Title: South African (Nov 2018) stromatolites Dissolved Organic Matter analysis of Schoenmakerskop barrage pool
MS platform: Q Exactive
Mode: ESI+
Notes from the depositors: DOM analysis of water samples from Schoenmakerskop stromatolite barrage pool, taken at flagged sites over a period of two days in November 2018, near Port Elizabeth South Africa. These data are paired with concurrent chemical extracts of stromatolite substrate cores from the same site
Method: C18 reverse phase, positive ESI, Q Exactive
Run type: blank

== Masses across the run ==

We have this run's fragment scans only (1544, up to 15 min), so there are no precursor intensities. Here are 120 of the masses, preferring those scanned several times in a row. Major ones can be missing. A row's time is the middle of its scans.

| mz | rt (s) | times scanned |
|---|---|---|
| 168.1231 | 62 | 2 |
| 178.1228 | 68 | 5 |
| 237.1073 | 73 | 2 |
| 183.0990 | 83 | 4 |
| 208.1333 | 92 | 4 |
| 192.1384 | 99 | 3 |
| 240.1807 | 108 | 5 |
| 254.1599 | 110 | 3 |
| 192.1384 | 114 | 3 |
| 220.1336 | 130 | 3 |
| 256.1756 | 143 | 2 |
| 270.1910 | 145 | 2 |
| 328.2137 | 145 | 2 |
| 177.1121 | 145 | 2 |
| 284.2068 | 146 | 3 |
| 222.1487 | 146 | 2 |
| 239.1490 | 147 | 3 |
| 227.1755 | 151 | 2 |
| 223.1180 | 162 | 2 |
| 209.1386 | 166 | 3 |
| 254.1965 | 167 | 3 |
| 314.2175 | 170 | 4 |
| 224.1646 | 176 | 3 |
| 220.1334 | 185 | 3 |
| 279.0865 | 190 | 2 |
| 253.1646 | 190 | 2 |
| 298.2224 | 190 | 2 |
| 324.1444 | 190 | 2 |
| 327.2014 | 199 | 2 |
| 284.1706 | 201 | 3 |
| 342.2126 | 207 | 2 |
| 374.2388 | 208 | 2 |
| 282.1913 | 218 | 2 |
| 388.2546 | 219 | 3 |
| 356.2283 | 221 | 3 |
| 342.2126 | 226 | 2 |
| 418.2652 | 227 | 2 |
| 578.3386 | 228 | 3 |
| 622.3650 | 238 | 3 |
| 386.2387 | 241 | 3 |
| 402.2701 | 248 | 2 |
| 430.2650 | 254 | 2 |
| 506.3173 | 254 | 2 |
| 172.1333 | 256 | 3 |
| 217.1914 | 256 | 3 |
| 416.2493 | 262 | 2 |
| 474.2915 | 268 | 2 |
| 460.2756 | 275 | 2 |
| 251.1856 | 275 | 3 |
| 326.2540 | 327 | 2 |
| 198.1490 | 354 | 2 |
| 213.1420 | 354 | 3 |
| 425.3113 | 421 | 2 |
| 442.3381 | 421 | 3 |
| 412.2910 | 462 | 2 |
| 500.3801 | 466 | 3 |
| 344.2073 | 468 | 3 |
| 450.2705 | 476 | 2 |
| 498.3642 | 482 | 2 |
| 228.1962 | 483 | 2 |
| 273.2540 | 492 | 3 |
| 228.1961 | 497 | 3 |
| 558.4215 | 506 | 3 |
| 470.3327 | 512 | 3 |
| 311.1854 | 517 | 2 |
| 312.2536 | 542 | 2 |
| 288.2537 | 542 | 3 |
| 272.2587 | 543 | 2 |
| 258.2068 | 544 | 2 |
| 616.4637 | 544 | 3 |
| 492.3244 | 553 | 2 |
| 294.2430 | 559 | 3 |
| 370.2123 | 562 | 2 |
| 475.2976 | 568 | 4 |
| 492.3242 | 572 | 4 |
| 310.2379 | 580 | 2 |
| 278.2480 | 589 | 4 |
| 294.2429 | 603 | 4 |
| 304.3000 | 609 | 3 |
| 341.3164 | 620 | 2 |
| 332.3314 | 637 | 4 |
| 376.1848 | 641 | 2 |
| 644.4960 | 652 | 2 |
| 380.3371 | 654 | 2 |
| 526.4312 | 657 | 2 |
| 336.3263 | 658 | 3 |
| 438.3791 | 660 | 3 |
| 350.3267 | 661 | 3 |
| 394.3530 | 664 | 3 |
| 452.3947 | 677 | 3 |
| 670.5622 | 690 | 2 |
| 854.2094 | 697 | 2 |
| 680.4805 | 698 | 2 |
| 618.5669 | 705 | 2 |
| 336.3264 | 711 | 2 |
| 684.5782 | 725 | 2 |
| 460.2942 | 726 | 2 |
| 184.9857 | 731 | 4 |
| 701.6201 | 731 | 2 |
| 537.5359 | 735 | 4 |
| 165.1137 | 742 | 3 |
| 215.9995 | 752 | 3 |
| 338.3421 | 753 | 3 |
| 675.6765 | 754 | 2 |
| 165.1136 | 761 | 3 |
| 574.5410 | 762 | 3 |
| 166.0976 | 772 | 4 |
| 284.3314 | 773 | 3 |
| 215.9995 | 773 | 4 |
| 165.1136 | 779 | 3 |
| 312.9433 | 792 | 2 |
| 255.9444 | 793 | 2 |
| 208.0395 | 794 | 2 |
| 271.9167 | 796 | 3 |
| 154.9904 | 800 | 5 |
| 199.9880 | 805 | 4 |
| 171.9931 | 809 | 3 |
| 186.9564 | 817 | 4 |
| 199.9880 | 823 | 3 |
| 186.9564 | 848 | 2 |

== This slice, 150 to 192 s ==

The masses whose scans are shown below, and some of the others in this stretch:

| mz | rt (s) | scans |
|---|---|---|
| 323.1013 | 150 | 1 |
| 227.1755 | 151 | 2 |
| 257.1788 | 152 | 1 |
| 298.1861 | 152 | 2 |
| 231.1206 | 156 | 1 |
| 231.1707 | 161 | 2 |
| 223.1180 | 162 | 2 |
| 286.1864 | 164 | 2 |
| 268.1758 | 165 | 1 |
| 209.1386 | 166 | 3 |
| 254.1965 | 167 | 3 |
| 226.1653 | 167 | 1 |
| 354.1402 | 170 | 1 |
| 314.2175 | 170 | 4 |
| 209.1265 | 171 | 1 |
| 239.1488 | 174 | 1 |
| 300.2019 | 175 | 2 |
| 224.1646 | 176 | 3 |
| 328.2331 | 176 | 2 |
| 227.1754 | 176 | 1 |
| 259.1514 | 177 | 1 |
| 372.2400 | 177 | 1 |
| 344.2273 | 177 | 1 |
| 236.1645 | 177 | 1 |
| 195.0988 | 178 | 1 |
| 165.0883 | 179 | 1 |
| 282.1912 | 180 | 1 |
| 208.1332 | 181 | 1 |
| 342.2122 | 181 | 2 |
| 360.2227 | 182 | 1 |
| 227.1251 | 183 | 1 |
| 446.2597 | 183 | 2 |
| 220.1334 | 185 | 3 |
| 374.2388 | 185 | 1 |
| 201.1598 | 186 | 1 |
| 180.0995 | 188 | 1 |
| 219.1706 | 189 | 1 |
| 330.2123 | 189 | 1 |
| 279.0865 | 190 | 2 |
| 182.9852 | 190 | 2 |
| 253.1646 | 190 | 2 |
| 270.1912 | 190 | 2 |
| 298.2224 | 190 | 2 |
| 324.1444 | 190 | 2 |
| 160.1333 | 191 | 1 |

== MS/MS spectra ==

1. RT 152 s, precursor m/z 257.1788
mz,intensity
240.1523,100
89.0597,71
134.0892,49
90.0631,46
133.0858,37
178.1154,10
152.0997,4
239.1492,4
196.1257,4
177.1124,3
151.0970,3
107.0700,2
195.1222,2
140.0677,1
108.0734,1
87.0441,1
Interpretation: Best ion formula, uncertain: C10H26NO6+. What was isolated is the M+1 isotope of that ion.

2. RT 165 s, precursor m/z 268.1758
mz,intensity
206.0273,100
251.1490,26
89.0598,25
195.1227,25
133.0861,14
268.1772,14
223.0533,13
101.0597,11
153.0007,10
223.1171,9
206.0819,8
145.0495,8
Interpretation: Composition C11H26NO6+; not identified further. A better scan would help confirm this.

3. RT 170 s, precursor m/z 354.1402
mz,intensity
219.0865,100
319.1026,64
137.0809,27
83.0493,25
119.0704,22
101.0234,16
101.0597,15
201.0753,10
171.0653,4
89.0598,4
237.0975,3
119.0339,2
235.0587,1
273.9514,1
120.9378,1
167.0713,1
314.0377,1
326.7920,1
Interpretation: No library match. No confident formula. Losses from the precursor: H2O + NH3 to 319.1026. By mass alone: 137.0809 C5H13O4+, 119.0704 C5H11O3+, 101.0597 C5H9O2+, 101.0234 C4H5O3+, 83.0493 C5H7O+.

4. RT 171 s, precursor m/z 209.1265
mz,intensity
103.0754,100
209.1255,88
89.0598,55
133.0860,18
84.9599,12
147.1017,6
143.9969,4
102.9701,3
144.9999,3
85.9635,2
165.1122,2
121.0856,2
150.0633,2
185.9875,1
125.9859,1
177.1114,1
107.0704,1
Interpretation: Best ion formula, uncertain: C9H18N2NaO2+. Another ion of the same compound would help confirm this. Estimated probability 0.83.
Annotated peaks:
103.0754 = C5H11O2+
209.1255 = C9H18N2NaO2+ precursor

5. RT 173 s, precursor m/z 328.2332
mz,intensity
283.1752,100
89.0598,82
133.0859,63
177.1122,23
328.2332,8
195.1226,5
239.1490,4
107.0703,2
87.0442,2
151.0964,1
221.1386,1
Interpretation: Tentatively CCOCCOCCOCCOCCOCCOCCO (C14H30O7, [M+NH4]+). Estimated probability 0.63. Class: Organooxygen compounds.
Chance of each structure for C14H30O7 [M+NH4]+:
CCOCCOCCOCCOCCOCCOCCO 0.63
something else 0.37
Annotated peaks:
89.0598 = C4H9O2+
133.0859 = C6H13O3+
177.1122 = C8H17O4+
195.1226 = C8H19O5+
239.1490 = C10H23O6+ (C4H11NO lost)
283.1752 = C12H27O7+ (C2H7N lost)
328.2332 = C14H34NO7+ precursor

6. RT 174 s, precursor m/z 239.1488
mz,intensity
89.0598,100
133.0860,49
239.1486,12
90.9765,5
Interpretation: Tentatively pentaethylene glycol, OCCOCCOCCOCCOCCO (C10H22O6, [M+H]+). Estimated probability 0.65.
Chance of each structure for C10H22O6 [M+H]+:
pentaethylene glycol, OCCOCCOCCOCCOCCO 0.65
something else 0.35
Annotated peaks:
89.0598 = C4H9O2+
133.0860 = C6H13O3+
239.1486 = C10H23O6+ precursor

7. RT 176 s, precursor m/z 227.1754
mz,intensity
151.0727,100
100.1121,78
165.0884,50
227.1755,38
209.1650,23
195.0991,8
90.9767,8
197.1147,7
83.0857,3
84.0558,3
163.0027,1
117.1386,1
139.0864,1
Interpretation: Composition C12H23N2O2+; not identified further. A better scan would help confirm this. Much of the strong signal is not assigned to this ion.

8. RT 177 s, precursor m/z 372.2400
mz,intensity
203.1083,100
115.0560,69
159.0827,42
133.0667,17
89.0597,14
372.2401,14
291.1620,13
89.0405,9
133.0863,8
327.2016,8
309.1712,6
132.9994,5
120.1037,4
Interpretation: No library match. No confident formula. By mass alone: 133.0863 C6H13O3+, 89.0597 C4H9O2+.

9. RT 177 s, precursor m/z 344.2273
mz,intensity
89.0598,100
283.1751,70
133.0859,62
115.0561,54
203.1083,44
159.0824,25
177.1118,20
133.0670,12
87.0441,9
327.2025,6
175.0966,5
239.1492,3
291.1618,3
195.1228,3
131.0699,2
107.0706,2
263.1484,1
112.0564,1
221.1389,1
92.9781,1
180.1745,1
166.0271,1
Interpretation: Likely heptaethylene glycol, OCCOCCOCCOCCOCCOCCOCCO (C14H30O8, [M+NH4]+). Estimated probability 0.76. Class: Organooxygen compounds.
Chance of each structure for C14H30O8 [M+NH4]+:
heptaethylene glycol, OCCOCCOCCOCCOCCOCCOCCO 0.76
something else 0.24
Annotated peaks:
87.0441 = C4H7O2+
89.0598 = C4H9O2+ (*CCOCCO)
133.0859 = C6H13O3+ (*CCOCCOCCO)
175.0966 = C8H15O4+
177.1118 = C8H17O4+ (*CCOCCOCCOCCO)
283.1751 = C12H27O7+ (*OCCOCCOCCOCCOCCOCCO)

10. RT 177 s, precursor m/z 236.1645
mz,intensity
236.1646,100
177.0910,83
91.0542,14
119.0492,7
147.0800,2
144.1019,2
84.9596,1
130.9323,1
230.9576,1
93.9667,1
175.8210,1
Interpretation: Ion C14H22NO2+, likely [M]+ of C14H22NO2; structure open. Estimated probability 0.81.
Chance of each structure for C14H22NO2 [M]+:
trimethyl-(4-oxo-4-phenylmethoxybutyl)azanium, C[N+](C)(C)CCCC(=O)OCc1ccccc1 0.30
CC(C[N+](C)(C)C)OC(=O)Cc1ccccc1 (in silico) 0.06
something else 0.64
Annotated peaks:
91.0542 = C7H7+
119.0492 = C8H7O+
177.0910 = C11H13O2+ (C3H9N lost)
236.1646 = C14H22NO2+ precursor

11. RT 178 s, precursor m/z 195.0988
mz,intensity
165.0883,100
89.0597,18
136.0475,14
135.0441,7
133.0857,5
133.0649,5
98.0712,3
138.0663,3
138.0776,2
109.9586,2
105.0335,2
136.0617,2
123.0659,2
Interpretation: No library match. No confident formula. Losses from the precursor: CH2O to 165.0883. By mass alone: 133.0857 C6H13O3+, 89.0597 C4H9O2+.

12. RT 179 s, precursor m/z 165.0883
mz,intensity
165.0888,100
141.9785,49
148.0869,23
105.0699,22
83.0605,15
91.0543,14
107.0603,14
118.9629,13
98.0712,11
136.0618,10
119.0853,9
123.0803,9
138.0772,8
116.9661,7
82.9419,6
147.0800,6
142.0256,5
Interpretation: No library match. No confident formula. Losses from the precursor: HCN to 138.0772. By mass alone: 148.0869 C8H10N3+, 138.0772 C5H8N5+, 136.0618 C5H6N5+, 123.0803 C8H11O+, 107.0603 C6H7N2+, 98.0712 C4H8N3+, 91.0543 C7H7+.

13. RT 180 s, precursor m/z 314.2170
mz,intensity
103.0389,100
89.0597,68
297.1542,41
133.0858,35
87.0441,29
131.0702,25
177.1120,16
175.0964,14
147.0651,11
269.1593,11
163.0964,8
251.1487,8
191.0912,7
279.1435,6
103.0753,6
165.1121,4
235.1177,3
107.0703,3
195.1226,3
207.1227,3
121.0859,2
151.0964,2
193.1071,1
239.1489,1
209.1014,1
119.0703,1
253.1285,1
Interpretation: Best ion formula, uncertain: C13H32NO7+. Estimated probability 0.59.
Annotated peaks:
87.0441 = C4H7O2+
89.0597 = C4H9O2+
103.0389 = C4H7O3+
103.0753 = C5H11O2+
131.0702 = C6H11O3+
133.0858 = C6H13O3+
147.0651 = C6H11O4+
163.0964 = C7H15O4+
251.1487 = C11H23O6+
269.1593 = C11H25O7+ (C2H7N lost)

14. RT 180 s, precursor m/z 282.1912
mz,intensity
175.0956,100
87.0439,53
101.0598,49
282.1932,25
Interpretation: Best ion formula, uncertain: C12H28NO6+. Another ion of the same compound would help confirm this. Estimated probability 0.73.
Annotated peaks:
87.0439 = C4H7O2+
101.0598 = C5H9O2+
282.1932 = C12H28NO6+ precursor

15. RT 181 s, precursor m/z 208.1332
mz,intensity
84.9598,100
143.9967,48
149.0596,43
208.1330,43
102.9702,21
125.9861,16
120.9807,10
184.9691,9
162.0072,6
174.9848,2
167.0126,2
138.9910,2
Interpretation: Best ion formula, uncertain: C12H18NO2+. Much of the strong signal is not assigned to this ion.

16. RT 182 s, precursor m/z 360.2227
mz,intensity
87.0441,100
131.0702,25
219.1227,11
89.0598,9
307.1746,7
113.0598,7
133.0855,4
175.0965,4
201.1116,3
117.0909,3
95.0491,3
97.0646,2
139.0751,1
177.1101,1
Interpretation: Best ion formula, uncertain: C14H34NO9+. Another ion of the same compound would help confirm this. Estimated probability 0.76.
Annotated peaks:
87.0441 = C4H7O2+
89.0598 = C4H9O2+
113.0598 = C6H9O2+
131.0702 = C6H11O3+
307.1746 = C14H27O7+ (2 H2O + NH3 lost)

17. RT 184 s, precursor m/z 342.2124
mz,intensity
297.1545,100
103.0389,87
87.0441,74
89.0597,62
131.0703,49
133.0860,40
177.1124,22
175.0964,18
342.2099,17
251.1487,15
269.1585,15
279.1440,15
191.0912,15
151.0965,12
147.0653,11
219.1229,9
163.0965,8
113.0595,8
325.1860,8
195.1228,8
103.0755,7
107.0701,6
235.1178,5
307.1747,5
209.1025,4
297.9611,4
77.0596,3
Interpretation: [M+NH4]+ of C14H28O8; a weak lead is CCOC(=O)COCCOCCOCCOCCOCCO or something close to it. Estimated probability 0.51.
Chance of each structure for C14H28O8 [M+NH4]+:
CCOC(=O)COCCOCCOCCOCCOCCO 0.42
something else 0.58
Annotated peaks:
87.0441 = C4H7O2+
89.0597 = C4H9O2+
103.0389 = C4H7O3+
103.0755 = C5H11O2+
107.0701 = C4H11O3+
113.0595 = C6H9O2+
131.0703 = C6H11O3+
133.0860 = C6H13O3+
147.0653 = C6H11O4+
151.0965 = C6H15O4+
163.0965 = C7H15O4+
175.0964 = C8H15O4+
177.1124 = C8H17O4+
195.1228 = C8H19O5+
209.1025 = C8H17O6+
251.1487 = C11H23O6+ (C3H9NO2 lost)
269.1585 = C11H25O7+ (C3H7NO lost)
279.1440 = C12H23O7+
297.1545 = C12H25O8+ (C2H7N lost)
307.1747 = C14H27O7+ (H2O + NH3 lost)
325.1860 = C14H29O8+ (NH3 lost)
342.2099 = C14H32NO8+ precursor

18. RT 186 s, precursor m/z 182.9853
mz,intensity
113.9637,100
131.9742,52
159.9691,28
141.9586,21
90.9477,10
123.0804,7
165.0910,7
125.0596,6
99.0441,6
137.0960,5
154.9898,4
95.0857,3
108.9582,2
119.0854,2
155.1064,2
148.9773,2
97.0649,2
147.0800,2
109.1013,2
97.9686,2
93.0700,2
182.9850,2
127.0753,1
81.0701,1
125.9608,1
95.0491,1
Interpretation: Reads as iron adduct ion (FeC5H7N2O2+). Estimated probability 0.93.

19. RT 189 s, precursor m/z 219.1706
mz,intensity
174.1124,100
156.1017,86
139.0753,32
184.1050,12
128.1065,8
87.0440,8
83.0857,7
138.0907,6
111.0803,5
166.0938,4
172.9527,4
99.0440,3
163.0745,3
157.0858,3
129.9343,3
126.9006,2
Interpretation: Ion C10H23N2O3+, likely [M+NH4]+ of C10H19NO3; structure open. Estimated probability 0.87.
Annotated peaks:
83.0857 = C6H11+
87.0440 = C4H7O2+
111.0803 = C7H11O+
128.1065 = C7H14NO+ (C3H9NO2 lost)
138.0907 = C8H12NO+
156.1017 = C8H14NO2+
174.1124 = C8H16NO3+ (C2H7N lost)

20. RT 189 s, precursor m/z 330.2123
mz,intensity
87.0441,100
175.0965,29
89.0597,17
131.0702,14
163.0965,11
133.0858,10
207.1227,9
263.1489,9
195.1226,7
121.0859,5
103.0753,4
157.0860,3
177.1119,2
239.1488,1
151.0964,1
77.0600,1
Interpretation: Ion C13H32NO8+, likely [M+NH4]+ of C13H28O8; structure open. Estimated probability 0.81. Class: Organooxygen compounds.
Chance of each structure for C13H28O8 [M+NH4]+:
OCCOCCOCCOCCOCCOCC(O)CO 0.06
COC(O)COCCOCCOCCOCCOCCO 0.05
something else 0.89
Annotated peaks:
87.0441 = C4H7O2+
89.0597 = C4H9O2+
121.0859 = C5H13O3+
131.0702 = C6H11O3+
133.0858 = C6H13O3+
163.0965 = C7H15O4+
175.0965 = C8H15O4+
195.1226 = C8H19O5+
263.1489 = C12H23O6+

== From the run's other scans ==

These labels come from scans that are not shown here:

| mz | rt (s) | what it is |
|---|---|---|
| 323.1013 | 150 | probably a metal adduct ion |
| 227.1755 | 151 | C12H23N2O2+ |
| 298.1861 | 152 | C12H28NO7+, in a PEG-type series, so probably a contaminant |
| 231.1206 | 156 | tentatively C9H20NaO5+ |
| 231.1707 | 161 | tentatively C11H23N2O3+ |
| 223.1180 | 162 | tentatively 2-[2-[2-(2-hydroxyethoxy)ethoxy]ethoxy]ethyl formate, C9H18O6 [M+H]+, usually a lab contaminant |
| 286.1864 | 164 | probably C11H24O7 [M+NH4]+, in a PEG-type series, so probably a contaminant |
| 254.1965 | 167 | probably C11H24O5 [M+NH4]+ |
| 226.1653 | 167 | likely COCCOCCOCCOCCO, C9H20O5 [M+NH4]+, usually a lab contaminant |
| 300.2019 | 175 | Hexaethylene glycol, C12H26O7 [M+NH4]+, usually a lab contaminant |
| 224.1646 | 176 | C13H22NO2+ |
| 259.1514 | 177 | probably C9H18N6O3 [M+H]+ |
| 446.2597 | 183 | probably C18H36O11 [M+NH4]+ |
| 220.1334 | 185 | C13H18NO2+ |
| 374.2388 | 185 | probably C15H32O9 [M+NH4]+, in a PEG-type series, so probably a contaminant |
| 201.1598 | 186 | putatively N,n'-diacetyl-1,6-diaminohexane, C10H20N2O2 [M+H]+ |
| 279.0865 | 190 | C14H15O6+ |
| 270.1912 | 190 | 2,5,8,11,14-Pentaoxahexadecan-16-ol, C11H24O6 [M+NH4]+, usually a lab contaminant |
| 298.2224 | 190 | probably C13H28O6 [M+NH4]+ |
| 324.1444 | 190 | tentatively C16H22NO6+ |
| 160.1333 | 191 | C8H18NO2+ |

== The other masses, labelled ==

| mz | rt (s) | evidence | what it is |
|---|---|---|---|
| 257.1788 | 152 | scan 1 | perhaps an isotope peak of C10H26NO6+ |
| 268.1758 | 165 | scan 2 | probably C11H26NO6+ |
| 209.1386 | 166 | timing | probably [M+H]+ of the molecule that gives 226.1653 (likely COCCOCCOCCOCCO), usually a lab contaminant |
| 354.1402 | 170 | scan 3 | unknown |
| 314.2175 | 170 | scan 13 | tentatively C13H32NO7+, in a PEG-type series, so probably a contaminant |
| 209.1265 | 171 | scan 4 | tentatively C9H18N2NaO2+ |
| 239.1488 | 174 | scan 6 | tentatively pentaethylene glycol, C10H22O6 [M+H]+, usually a lab contaminant |
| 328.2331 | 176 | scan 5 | tentatively CCOCCOCCOCCOCCOCCOCCO, C14H30O7 [M+NH4]+, usually a lab contaminant |
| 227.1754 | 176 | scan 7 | probably C12H23N2O2+ (the spectrum may be mixed) |
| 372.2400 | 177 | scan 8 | unknown |
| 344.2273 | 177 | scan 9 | likely heptaethylene glycol, C14H30O8 [M+NH4]+, usually a lab contaminant |
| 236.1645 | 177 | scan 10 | probably C14H22NO2 [M]+ |
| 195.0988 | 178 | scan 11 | unknown |
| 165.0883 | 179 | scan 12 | unknown |
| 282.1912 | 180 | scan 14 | tentatively C12H28NO6+, in a PEG-type series, so probably a contaminant |
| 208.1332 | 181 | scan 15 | tentatively C12H18NO2+ (the spectrum may be mixed) |
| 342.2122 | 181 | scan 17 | tentatively CCOC(=O)COCCOCCOCCOCCOCCO or an isomer, C14H28O8 [M+NH4]+, usually a lab contaminant |
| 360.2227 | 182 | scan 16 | tentatively C14H34NO9+, in a PEG-type series, so probably a contaminant |
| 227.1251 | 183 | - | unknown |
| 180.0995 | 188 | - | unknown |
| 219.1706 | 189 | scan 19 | probably C10H19NO3 [M+NH4]+ |
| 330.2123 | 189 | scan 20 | probably C13H28O8 [M+NH4]+, in a PEG-type series, so probably a contaminant |
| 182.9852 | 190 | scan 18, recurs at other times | probably an iron adduct ion (perhaps background, or a peak's tail) |
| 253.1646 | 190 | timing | probably [M+H]+ of the molecule that gives 270.1912 (2,5,8,11,14-Pentaoxahexadecan-16-ol), usually a lab contaminant |

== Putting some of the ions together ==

- At 167 s, 2 masses probably come from one molecule, likely COCCOCCOCCOCCO (C9H20O5), usually a lab contaminant: 226.1653 [M+NH4]+ and 209.1386 [M+H]+.
- At 190 s, 2 masses probably come from one molecule, 2,5,8,11,14-Pentaoxahexadecan-16-ol (C11H24O6), usually a lab contaminant: 270.1912 [M+NH4]+ and 253.1646 [M+H]+.